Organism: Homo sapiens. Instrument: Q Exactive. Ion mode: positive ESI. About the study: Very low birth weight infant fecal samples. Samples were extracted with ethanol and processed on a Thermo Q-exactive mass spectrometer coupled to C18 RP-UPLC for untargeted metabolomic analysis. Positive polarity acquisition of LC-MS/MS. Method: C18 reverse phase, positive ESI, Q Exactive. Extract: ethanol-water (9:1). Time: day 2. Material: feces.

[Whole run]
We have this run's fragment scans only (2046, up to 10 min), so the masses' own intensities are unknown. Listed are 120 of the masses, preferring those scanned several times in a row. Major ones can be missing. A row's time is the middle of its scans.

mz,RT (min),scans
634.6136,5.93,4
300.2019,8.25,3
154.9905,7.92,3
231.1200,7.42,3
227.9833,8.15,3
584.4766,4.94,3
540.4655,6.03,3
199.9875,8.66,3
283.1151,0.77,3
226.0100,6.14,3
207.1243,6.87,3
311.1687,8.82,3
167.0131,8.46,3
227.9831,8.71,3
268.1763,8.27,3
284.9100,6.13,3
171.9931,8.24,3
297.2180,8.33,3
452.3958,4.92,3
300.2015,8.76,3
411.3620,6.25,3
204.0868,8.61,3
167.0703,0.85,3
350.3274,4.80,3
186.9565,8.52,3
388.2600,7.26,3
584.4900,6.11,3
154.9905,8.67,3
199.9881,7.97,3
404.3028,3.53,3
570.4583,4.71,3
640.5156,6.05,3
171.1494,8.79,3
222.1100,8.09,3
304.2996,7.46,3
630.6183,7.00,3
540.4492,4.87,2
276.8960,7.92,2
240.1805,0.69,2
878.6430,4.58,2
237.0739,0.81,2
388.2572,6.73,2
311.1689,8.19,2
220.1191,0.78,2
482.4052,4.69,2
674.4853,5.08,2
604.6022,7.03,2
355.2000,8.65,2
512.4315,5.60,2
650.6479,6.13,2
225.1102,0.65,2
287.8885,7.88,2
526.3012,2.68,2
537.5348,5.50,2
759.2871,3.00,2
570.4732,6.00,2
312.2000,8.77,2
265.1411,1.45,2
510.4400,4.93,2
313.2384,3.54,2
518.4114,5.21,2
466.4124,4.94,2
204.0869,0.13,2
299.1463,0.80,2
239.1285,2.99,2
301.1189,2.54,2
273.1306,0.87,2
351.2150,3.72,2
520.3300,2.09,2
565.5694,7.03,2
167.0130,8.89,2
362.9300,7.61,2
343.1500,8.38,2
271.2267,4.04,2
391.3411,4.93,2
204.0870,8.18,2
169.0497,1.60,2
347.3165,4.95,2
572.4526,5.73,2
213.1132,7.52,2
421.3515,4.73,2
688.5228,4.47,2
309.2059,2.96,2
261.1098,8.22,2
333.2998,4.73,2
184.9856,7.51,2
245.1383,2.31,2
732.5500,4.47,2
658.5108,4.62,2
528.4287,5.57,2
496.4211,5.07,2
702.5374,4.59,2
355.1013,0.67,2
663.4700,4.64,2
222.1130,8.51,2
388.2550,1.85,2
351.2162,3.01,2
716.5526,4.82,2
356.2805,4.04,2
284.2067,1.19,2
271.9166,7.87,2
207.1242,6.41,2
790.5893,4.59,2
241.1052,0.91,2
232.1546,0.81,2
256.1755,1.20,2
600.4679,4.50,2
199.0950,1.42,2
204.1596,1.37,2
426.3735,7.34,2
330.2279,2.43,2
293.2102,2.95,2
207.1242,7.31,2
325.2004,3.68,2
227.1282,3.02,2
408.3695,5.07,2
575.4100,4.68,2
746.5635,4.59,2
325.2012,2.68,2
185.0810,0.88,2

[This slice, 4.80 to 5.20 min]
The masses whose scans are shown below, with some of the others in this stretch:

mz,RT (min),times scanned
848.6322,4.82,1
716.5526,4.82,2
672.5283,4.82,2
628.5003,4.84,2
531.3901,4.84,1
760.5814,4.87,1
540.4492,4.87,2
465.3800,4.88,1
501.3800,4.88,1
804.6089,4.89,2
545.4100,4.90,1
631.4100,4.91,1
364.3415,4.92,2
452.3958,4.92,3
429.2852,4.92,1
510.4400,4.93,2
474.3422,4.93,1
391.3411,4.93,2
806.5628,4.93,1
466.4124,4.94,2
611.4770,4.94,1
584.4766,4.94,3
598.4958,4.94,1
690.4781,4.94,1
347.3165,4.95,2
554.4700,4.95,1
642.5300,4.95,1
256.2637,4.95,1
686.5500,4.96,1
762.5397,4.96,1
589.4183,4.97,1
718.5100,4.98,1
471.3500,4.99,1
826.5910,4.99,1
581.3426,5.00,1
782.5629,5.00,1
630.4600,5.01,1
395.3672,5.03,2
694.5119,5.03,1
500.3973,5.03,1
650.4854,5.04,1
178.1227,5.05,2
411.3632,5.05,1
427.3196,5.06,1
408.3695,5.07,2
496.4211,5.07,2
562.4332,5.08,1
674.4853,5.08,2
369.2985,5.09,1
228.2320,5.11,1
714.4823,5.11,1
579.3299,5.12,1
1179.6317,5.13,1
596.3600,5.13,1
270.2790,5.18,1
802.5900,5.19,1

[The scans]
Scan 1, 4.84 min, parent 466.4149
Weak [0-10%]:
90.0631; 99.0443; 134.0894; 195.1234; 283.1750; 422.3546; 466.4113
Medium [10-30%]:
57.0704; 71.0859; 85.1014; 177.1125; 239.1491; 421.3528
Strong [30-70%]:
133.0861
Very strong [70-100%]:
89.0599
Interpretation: Small ions: 89.0599 C4H9O2+, 85.1014 C6H13+, 71.0859 C5H11+, 57.0704 C4H9+. Often a marker: 89.0599 (polyethylene glycol unit); isomers are possible.

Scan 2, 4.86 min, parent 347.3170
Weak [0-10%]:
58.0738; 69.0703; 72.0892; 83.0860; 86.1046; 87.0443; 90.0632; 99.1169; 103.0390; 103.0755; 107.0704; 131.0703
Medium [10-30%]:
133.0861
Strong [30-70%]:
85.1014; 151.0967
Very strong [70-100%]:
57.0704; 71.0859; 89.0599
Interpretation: Likely 2-[2-(2-tetradecoxyethoxy)ethoxy]ethanol, CCCCCCCCCCCCCCOCCOCCOCCO or a close isomer (C20H42O4, [M+H]+).
Annotated peaks:
  151.0967 C6H15O4+
  107.0704 C4H11O3+
  103.0390 C4H7O3+
  99.1169 C7H15+
  87.0443 C4H7O2+
  85.1014 C6H13+
  83.0860 C6H11+
  71.0859 C5H11+
  57.0704 C4H9+

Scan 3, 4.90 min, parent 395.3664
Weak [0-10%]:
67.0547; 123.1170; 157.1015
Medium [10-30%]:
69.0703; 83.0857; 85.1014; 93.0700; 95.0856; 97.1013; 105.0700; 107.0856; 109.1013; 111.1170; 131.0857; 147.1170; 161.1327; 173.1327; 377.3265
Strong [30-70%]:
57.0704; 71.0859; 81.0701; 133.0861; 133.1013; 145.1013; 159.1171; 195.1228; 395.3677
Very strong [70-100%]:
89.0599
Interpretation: C29H47+; most likely C29H50O2 as [M+H-2H2O]+. No structure assigned. This scan alone may not settle the call.
Annotated peaks:
  395.3677 C29H47+ precursor
  173.1327 C13H17+
  161.1327 C12H17+
  159.1171 C12H15+
  157.1015 C12H13+
  147.1170 C11H15+
  145.1013 C11H13+
  133.1013 C10H13+
  131.0857 C10H11+
  123.1170 C9H15+
  111.1170 C8H15+
  109.1013 C8H13+
  107.0856 C8H11+
  105.0700 C8H9+
  97.1013 C7H13+
  95.0856 C7H11+
  93.0700 C7H9+
  85.1014 C6H13+
  83.0857 C6H11+
  81.0701 C6H9+
  71.0859 C5H11+
  69.0703 C5H9+
  67.0547 C5H7+
  57.0704 C4H9+

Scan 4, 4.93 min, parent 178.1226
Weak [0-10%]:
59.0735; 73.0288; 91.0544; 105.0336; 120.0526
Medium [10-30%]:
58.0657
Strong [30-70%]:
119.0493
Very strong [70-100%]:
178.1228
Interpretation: The ion is C11H16NO+.
Chance of each structure for C11H16NO [M]+:
  (3-formylphenyl)methyl-trimethylazanium, C[N+](C)(C)Cc1cccc(C=O)c1: 0.34
  (2-formylphenyl)methyl-trimethylazanium, C[N+](C)(C)Cc1ccccc1C=O: 0.27
  trimethyl(phenacyl)azanium, C[N+](C)(C)CC(=O)c1ccccc1: 0.16
  (4-formylphenyl)methyl-trimethylazanium, C[N+](C)(C)Cc1ccc(C=O)cc1: 0.04
  other: 0.19
Annotated peaks:
  178.1228 C11H16NO+ precursor
  119.0493 C8H7O+ (loss of C3H9N)
  105.0336 C7H5O+ (loss of C4H11N)
  91.0544 C7H7+ (loss of C4H9NO)
  58.0657 C3H8N+

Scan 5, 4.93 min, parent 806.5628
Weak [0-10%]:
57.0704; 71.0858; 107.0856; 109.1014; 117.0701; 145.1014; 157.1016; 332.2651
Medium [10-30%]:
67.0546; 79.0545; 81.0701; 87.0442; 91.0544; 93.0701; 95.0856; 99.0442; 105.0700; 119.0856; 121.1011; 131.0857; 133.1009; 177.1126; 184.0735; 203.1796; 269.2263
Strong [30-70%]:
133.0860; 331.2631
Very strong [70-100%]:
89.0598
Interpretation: Small ions: 157.1016 C12H13+, 145.1014 C11H13+, 133.1009 C10H13+, 131.0857 C10H11+, 121.1011 C9H13+, 119.0856 C9H11+, 117.0701 C9H9+, 109.1014 C8H13+, 107.0856 C8H11+, 105.0700 C8H9+, 95.0856 C7H11+, 93.0701 C7H9+, 91.0544 C7H7+, 89.0598 C4H9O2+, 87.0442 C4H7O2+, 81.0701 C6H9+, 79.0545 C6H7+, 71.0858 C5H11+, 67.0546 C5H7+, 57.0704 C4H9+. Often a marker: 89.0598 (polyethylene glycol unit); isomers are possible.

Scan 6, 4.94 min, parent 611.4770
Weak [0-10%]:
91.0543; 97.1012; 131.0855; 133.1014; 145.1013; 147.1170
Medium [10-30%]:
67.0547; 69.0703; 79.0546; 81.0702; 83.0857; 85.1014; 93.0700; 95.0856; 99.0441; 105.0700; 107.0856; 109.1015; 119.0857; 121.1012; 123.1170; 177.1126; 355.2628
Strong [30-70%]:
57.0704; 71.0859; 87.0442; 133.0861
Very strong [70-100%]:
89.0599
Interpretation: C32H67O10+; most likely C32H66O10 as [M+H]+. No structure assigned. This scan alone may not settle the call.
Chance of each structure for C32H66O10 [M+H]+:
  CCCCCCCCCCCCCCOCCOCCOCCOCCOCCOCCOCCOCCOCCO: 0.45
  other: 0.55
Annotated peaks:
  177.1126 C8H17O4+
  147.1170 C11H15+
  145.1013 C11H13+
  133.1014 C10H13+
  133.0861 C6H13O3+
  131.0855 C10H11+
  123.1170 C9H15+
  121.1012 C9H13+
  119.0857 C9H11+
  109.1015 C8H13+
  107.0856 C8H11+
  105.0700 C8H9+
  99.0441 C5H7O2+
  97.1012 C7H13+
  95.0856 C7H11+
  93.0700 C7H9+
  91.0543 C7H7+
  89.0599 C4H9O2+
  87.0442 C4H7O2+
  85.1014 C6H13+
  83.0857 C6H11+
  81.0702 C6H9+
  79.0546 C6H7+
  71.0859 C5H11+
  69.0703 C5H9+
  67.0547 C5H7+
  57.0704 C4H9+

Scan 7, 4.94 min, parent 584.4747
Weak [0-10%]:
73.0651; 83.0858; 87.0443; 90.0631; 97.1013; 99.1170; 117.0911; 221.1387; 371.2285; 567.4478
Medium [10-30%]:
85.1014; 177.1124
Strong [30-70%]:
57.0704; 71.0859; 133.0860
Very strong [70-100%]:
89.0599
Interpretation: [M+NH4]+ of C30H62O9; a weak lead is CCCCCCCCCCCCCCOCCOCCOCCOCCOCCOCCOCCOCCO or something close to it.
Annotated peaks:
  371.2285 C16H35O9+
  177.1124 C8H17O4+
  133.0860 C6H13O3+
  117.0911 C6H13O2+
  89.0599 C4H9O2+
  87.0443 C4H7O2+
  85.1014 C6H13+
  73.0651 C4H9O+
  71.0859 C5H11+
  57.0704 C4H9+

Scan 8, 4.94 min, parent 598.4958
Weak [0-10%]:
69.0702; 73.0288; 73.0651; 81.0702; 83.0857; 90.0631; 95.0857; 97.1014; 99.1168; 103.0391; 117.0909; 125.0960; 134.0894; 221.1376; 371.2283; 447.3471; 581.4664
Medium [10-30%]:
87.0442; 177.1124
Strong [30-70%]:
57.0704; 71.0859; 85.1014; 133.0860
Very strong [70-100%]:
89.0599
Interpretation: Small ions: 103.0391 C4H7O3+, 99.1168 C7H15+, 97.1014 C7H13+, 95.0857 C7H11+, 89.0599 C4H9O2+, 87.0442 C4H7O2+, 85.1014 C6H13+, 83.0857 C6H11+, 73.0288 C3H5O2+, 71.0859 C5H11+, 69.0702 C5H9+, 57.0704 C4H9+. Often a marker: 89.0599 (polyethylene glycol unit); isomers are possible.

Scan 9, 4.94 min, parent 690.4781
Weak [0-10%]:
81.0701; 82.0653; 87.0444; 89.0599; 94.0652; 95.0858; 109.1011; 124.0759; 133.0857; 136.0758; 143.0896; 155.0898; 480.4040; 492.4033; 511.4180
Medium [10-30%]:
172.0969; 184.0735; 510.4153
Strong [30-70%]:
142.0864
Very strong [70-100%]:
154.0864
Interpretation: Tentative composition C34H69NNaO11+. Another ion of the same compound would help confirm this.
Annotated peaks:
  510.4153 C28H57NNaO5+
  492.4033 C28H55NNaO4+
  480.4040 C27H55NNaO4+
  172.0969 C8H14NO3+
  154.0864 C8H12NO2+
  142.0864 C7H12NO2+
  136.0758 C8H10NO+
  124.0759 C7H10NO+
  94.0652 C6H8N+
  89.0599 C4H9O2+
  87.0444 C4H7O2+
  82.0653 C5H8N+
  81.0701 C6H9+

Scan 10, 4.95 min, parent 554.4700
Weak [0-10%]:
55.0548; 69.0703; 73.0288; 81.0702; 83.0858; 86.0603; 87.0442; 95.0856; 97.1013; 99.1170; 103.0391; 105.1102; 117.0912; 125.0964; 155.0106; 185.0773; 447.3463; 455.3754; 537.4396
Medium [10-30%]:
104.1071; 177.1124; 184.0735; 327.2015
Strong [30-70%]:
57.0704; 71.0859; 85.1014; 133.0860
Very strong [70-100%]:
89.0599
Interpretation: Small ions: 104.1071 C5H14NO+, 103.0391 C4H7O3+, 99.1170 C7H15+, 97.1013 C7H13+, 89.0599 C4H9O2+, 87.0442 C4H7O2+, 85.1014 C6H13+, 83.0858 C6H11+, 73.0288 C3H5O2+, 71.0859 C5H11+, 69.0703 C5H9+, 57.0704 C4H9+. Often a marker: 104.1071 (choline), 89.0599 (polyethylene glycol unit); isomers are possible.

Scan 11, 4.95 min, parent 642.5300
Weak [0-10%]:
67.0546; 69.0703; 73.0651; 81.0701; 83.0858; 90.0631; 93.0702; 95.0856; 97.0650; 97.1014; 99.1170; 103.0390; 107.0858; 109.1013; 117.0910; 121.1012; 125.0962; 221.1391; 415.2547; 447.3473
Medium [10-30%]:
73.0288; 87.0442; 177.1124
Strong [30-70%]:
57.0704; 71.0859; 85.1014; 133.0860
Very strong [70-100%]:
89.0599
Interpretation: Small ions: 109.1013 C8H13+, 103.0390 C4H7O3+, 97.1014 C7H13+, 95.0856 C7H11+, 89.0599 C4H9O2+, 87.0442 C4H7O2+, 85.1014 C6H13+, 83.0858 C6H11+, 81.0701 C6H9+, 73.0288 C3H5O2+, 71.0859 C5H11+, 69.0703 C5H9+, 57.0704 C4H9+. Often a marker: 89.0599 (polyethylene glycol unit); isomers are possible.

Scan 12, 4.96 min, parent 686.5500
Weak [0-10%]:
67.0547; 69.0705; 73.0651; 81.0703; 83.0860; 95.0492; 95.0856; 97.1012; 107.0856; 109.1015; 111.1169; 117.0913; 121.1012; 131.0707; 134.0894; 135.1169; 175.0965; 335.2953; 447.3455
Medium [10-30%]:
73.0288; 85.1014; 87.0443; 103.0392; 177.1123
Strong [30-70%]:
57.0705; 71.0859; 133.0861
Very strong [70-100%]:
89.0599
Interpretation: Small ions: 121.1012 C9H13+, 109.1015 C8H13+, 103.0392 C4H7O3+, 97.1012 C7H13+, 95.0856 C7H11+, 89.0599 C4H9O2+, 87.0443 C4H7O2+, 85.1014 C6H13+, 83.0860 C6H11+, 81.0703 C6H9+, 73.0288 C3H5O2+, 71.0859 C5H11+, 69.0705 C5H9+, 67.0547 C5H7+, 57.0705 C4H9+. Often a marker: 89.0599 (polyethylene glycol unit); isomers are possible.

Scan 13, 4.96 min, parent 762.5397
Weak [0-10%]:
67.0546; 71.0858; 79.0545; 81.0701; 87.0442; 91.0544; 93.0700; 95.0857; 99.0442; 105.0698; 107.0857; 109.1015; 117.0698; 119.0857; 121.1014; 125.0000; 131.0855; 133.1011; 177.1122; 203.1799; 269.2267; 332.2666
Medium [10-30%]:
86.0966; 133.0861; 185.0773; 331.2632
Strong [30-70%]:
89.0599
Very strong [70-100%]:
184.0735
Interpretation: Tentative composition C42H78NNaO7P+. Another ion of the same compound would help confirm this.
Annotated peaks:
  269.2267 C20H29+
  203.1799 C15H23+
  133.1011 C10H13+
  131.0855 C10H11+
  121.1014 C9H13+
  119.0857 C9H11+
  107.0857 C8H11+
  105.0698 C8H9+
  99.0442 C5H7O2+
  95.0857 C7H11+
  93.0700 C7H9+
  91.0544 C7H7+
  87.0442 C4H7O2+
  86.0966 C5H12N+
  81.0701 C6H9+
  79.0545 C6H7+
  67.0546 C5H7+

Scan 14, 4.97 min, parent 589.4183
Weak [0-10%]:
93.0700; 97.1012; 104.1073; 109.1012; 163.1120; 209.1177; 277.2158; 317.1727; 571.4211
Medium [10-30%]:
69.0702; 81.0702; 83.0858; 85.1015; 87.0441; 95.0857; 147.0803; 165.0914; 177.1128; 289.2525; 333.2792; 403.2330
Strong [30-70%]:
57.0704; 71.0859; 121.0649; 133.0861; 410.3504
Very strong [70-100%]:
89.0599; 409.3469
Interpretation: Small ions: 109.1012 C8H13+, 104.1073 C5H14NO+, 97.1012 C7H13+, 95.0857 C7H11+, 93.0700 C7H9+, 89.0599 C4H9O2+, 87.0441 C4H7O2+, 85.1015 C6H13+, 83.0858 C6H11+, 81.0702 C6H9+, 71.0859 C5H11+, 69.0702 C5H9+, 57.0704 C4H9+. Often a marker: 89.0599 (polyethylene glycol unit); isomers are possible.

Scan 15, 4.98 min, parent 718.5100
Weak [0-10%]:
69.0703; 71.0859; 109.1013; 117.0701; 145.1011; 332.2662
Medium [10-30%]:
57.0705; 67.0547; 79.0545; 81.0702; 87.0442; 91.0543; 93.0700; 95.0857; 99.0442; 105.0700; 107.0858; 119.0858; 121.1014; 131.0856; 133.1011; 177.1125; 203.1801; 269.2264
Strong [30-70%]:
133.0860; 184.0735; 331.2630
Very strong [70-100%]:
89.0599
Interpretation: Small ions: 145.1011 C11H13+, 133.1011 C10H13+, 131.0856 C10H11+, 121.1014 C9H13+, 119.0858 C9H11+, 117.0701 C9H9+, 109.1013 C8H13+, 107.0858 C8H11+, 105.0700 C8H9+, 95.0857 C7H11+, 93.0700 C7H9+, 91.0543 C7H7+, 89.0599 C4H9O2+, 87.0442 C4H7O2+, 81.0702 C6H9+, 79.0545 C6H7+, 71.0859 C5H11+, 69.0703 C5H9+, 67.0547 C5H7+, 57.0705 C4H9+. Often a marker: 91.0543 (benzyl or tropylium), 89.0599 (polyethylene glycol unit); isomers are possible.

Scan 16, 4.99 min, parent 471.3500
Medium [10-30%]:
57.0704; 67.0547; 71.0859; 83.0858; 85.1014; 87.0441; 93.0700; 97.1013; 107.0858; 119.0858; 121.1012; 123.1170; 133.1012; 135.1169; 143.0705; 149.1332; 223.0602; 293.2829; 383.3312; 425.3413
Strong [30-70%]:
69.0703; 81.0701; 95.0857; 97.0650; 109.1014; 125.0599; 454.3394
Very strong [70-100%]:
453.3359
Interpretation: Tentative composition C30H47O4+. This scan alone may not settle the call.
Annotated peaks:
  453.3359 C30H45O3+ (loss of H2O)
  425.3413 C29H45O2+ (loss of CH2O2)
  383.3312 C27H43O+ (loss of C3H4O3)
  293.2829 C20H37O+
  149.1332 C11H17+
  143.0705 C7H11O3+
  135.1169 C10H15+
  133.1012 C10H13+
  125.0599 C7H9O2+
  123.1170 C9H15+
  121.1012 C9H13+
  119.0858 C9H11+
  109.1014 C8H13+
  107.0858 C8H11+
  97.1013 C7H13+
  97.0650 C6H9O+
  95.0857 C7H11+
  93.0700 C7H9+
  87.0441 C4H7O2+
  85.1014 C6H13+
  83.0858 C6H11+
  81.0701 C6H9+
  71.0859 C5H11+
  69.0703 C5H9+
  67.0547 C5H7+
  57.0704 C4H9+

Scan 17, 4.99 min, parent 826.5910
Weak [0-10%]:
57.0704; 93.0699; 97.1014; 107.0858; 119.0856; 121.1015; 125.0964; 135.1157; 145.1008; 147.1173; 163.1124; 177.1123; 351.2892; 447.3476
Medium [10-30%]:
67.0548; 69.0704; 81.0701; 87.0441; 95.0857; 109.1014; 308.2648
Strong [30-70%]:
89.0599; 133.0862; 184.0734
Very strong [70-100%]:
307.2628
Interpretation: Small ions: 121.1015 C9H13+, 109.1014 C8H13+, 107.0858 C8H11+, 97.1014 C7H13+, 95.0857 C7H11+, 93.0699 C7H9+, 89.0599 C4H9O2+, 87.0441 C4H7O2+, 81.0701 C6H9+, 69.0704 C5H9+, 67.0548 C5H7+. Often a marker: 89.0599 (polyethylene glycol unit); isomers are possible.

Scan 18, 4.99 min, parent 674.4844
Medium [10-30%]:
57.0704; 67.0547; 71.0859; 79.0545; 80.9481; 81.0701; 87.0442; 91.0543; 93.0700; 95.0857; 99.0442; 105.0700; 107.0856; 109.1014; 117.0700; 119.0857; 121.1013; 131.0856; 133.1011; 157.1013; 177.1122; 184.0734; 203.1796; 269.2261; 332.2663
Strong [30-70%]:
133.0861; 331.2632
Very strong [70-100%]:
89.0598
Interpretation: Small ions: 157.1013 C12H13+, 133.1011 C10H13+, 131.0856 C10H11+, 121.1013 C9H13+, 119.0857 C9H11+, 117.0700 C9H9+, 109.1014 C8H13+, 107.0856 C8H11+, 105.0700 C8H9+, 95.0857 C7H11+, 93.0700 C7H9+, 91.0543 C7H7+, 89.0598 C4H9O2+, 87.0442 C4H7O2+, 81.0701 C6H9+, 79.0545 C6H7+, 71.0859 C5H11+, 67.0547 C5H7+, 57.0704 C4H9+. Often a marker: 91.0543 (benzyl or tropylium), 89.0598 (polyethylene glycol unit); isomers are possible. Formula candidates: C36H68NO10+ 0.25.

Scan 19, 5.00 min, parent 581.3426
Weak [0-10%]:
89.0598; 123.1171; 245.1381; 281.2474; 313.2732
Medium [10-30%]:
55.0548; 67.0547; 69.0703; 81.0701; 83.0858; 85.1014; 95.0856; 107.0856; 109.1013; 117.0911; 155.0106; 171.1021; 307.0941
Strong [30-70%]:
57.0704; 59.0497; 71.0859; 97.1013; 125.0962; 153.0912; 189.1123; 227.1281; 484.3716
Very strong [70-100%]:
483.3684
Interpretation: Probably PA 25:1;O2, C28H53O10P, as [M+H]+.
Annotated peaks:
  483.3684 C28H51O6+ (loss of H3PO4)
  313.2732 C19H37O3+
  307.0941 C12H20O7P+
  281.2474 C18H33O2+
  245.1381 C12H21O5+
  227.1281 C12H19O4+
  189.1123 C9H17O4+
  171.1021 C9H15O3+
  155.0106 C3H8O5P+
  153.0912 C9H13O2+
  125.0962 C8H13O+
  123.1171 C9H15+
  117.0911 C6H13O2+
  109.1013 C8H13+
  107.0856 C8H11+
  97.1013 C7H13+
  95.0856 C7H11+
  89.0598 C4H9O2+
  85.1014 C6H13+
  83.0858 C6H11+
  81.0701 C6H9+
  71.0859 C5H11+
  69.0703 C5H9+
  67.0547 C5H7+
  59.0497 C3H7O+
  57.0704 C4H9+
  55.0548 C4H7+

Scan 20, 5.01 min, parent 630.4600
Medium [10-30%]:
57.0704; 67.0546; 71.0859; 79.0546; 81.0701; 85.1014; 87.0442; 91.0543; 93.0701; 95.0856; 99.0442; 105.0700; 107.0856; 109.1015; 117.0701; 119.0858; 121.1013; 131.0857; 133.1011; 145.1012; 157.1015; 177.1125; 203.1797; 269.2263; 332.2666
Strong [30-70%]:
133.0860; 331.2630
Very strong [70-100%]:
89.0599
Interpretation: C34H64NO9+; most likely C34H60O9 as [M+NH4]+. No structure assigned.
Chance of each structure for C34H60O9 [M+NH4]+:
  CCCCCC=CCC=CCC=CCC=CCCCC(=O)OCCOCCOCCOCCOCCOCCOCCO (in silico): 0.18
  other: 0.82
Annotated peaks:
  331.2630 C22H35O2+
  269.2263 C20H29+
  203.1797 C15H23+
  157.1015 C12H13+
  145.1012 C11H13+
  133.1011 C10H13+
  131.0857 C10H11+
  121.1013 C9H13+
  119.0858 C9H11+
  117.0701 C9H9+
  109.1015 C8H13+
  107.0856 C8H11+
  105.0700 C8H9+
  99.0442 C5H7O2+
  95.0856 C7H11+
  93.0701 C7H9+
  91.0543 C7H7+
  87.0442 C4H7O2+
  85.1014 C6H13+
  81.0701 C6H9+
  79.0546 C6H7+
  71.0859 C5H11+
  67.0546 C5H7+
  57.0704 C4H9+

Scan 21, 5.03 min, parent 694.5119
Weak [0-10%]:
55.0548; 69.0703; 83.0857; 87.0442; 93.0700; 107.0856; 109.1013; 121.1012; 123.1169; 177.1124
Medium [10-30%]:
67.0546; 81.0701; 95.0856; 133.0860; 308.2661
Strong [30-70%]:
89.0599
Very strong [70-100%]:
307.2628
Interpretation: C36H72NO11+; most likely C36H68O11 as [M+NH4]+. No structure assigned.
Chance of each structure for C36H68O11 [M+NH4]+:
  CCCCCC=CCC=CCCCCCCCC(=O)OCCOCCOCCOCCOCCOCCOCCOCCOCCO (in silico): 0.22
  other: 0.78
Annotated peaks:
  307.2628 C20H35O2+
  177.1124 C8H17O4+
  133.0860 C6H13O3+
  123.1169 C9H15+
  121.1012 C9H13+
  109.1013 C8H13+
  95.0856 C7H11+
  89.0599 C4H9O2+
  81.0701 C6H9+
  69.0703 C5H9+
  67.0546 C5H7+

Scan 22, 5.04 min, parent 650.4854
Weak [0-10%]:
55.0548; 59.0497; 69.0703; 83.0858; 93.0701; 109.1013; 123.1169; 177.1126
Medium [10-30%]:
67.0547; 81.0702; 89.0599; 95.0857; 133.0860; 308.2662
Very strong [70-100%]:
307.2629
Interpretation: C34H68NO10+; most likely C34H64O10 as [M+NH4]+. No structure assigned.
Chance of each structure for C34H64O10 [M+NH4]+:
  CCCCCC=CCC=CCCCCCCCC(=O)OCCOCCOCCOCCOCCOCCOCCOCCO (in silico): 0.19
  other: 0.81
Annotated peaks:
  307.2629 C20H35O2+
  123.1169 C9H15+
  109.1013 C8H13+
  95.0857 C7H11+
  83.0858 C6H11+
  81.0702 C6H9+
  69.0703 C5H9+
  67.0547 C5H7+

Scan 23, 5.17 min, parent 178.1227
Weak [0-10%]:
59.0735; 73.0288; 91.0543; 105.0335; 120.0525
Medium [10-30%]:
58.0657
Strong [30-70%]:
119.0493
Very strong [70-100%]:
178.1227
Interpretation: The ion is C11H16NO+. Likely class: Benzene and substituted derivatives.
Chance of each structure for C11H16NO [M]+:
  (3-formylphenyl)methyl-trimethylazanium, C[N+](C)(C)Cc1cccc(C=O)c1: 0.34
  (2-formylphenyl)methyl-trimethylazanium, C[N+](C)(C)Cc1ccccc1C=O: 0.27
  trimethyl(phenacyl)azanium, C[N+](C)(C)CC(=O)c1ccccc1: 0.16
  (4-formylphenyl)methyl-trimethylazanium, C[N+](C)(C)Cc1ccc(C=O)cc1: 0.04
  other: 0.19
Annotated peaks:
  178.1227 C11H16NO+ precursor
  119.0493 C8H7O+ (loss of C3H9N)
  91.0543 C7H7+ (loss of C4H9NO)
  58.0657 C3H8N+

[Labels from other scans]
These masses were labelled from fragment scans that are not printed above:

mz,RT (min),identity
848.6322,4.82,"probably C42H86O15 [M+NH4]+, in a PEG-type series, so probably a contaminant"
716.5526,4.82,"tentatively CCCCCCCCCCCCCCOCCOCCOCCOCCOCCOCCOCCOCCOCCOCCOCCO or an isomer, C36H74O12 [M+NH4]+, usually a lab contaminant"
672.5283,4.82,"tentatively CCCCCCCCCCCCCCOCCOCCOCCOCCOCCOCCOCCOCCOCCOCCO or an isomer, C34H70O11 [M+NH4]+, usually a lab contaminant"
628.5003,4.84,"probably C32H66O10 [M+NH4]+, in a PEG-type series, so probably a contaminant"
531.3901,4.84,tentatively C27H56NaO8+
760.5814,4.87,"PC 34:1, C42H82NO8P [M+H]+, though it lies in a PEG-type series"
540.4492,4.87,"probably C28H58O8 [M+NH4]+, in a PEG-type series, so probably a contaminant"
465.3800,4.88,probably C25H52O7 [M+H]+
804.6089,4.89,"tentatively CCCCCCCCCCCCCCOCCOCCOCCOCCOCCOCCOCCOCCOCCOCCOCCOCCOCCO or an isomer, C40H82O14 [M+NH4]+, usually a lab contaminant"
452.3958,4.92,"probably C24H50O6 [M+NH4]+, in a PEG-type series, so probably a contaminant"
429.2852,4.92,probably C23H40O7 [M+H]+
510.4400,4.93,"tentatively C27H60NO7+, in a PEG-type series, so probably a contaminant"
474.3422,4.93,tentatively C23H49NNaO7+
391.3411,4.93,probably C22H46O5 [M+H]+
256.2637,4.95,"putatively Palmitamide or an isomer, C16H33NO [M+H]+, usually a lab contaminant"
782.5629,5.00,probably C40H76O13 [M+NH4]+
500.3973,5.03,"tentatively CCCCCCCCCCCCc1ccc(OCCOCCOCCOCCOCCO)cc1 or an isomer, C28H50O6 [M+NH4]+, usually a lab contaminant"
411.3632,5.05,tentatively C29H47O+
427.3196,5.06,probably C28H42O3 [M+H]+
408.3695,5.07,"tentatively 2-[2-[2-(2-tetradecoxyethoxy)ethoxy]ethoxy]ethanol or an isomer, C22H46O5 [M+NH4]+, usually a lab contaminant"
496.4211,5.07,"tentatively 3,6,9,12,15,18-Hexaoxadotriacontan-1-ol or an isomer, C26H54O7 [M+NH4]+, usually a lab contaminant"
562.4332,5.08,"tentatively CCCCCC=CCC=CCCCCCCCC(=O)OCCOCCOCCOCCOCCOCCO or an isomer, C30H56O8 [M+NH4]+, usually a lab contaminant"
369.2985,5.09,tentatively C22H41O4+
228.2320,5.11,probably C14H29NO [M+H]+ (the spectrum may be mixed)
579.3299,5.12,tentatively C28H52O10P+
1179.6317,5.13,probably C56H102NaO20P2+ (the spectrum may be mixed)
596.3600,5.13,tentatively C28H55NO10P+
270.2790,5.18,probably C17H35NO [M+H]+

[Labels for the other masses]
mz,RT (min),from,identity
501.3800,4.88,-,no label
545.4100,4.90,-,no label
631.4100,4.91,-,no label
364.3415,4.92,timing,"probably [M+NH4]+ of the molecule that gives 347.3165 (likely 2-[2-(2-tetradecoxyethoxy)ethoxy]ethanol or an isomer), usually a lab contaminant"
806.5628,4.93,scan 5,no label
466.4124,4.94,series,"likely a PEG-type polymer or detergent, in a series with steps of C2H4O"
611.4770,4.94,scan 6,probably C32H66O10 [M+H]+
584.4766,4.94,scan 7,"tentatively CCCCCCCCCCCCCCOCCOCCOCCOCCOCCOCCOCCOCCO or an isomer, C30H62O9 [M+NH4]+, usually a lab contaminant"
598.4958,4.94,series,"likely a PEG-type polymer or detergent, in a series with steps of C2H4O"
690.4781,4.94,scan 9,tentatively C34H69NNaO11+
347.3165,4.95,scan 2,"likely 2-[2-(2-tetradecoxyethoxy)ethoxy]ethanol or an isomer, C20H42O4 [M+H]+, usually a lab contaminant"
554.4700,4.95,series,"likely a PEG-type polymer or detergent, in a series with steps of C2H4O"
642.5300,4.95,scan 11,no label
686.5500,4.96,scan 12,no label
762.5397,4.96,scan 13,tentatively C42H78NNaO7P+
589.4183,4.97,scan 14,no label
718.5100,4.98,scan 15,no label
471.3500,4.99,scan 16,tentatively C30H47O4+
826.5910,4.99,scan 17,no label
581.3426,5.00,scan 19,"likely PA 25:1;O2, C28H53O10P [M+H]+"
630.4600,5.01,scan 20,probably C34H60O9 [M+NH4]+
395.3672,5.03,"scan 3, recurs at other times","probably C29H50O2 [M+H-2H2O]+ (perhaps background, or a peak's tail)"
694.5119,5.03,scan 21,probably C36H68O11 [M+NH4]+
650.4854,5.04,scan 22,probably C34H64O10 [M+NH4]+
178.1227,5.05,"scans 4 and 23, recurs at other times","C11H16NO+ (perhaps background, or a peak's tail)"
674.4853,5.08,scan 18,no label
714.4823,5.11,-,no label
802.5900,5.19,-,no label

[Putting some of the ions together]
- At 4.95 min, 2 masses probably come from one molecule, likely 2-[2-(2-tetradecoxyethoxy)ethoxy]ethanol or an isomer (C20H42O4), usually a lab contaminant: 347.3165 [M+H]+ and 364.3415 [M+NH4]+.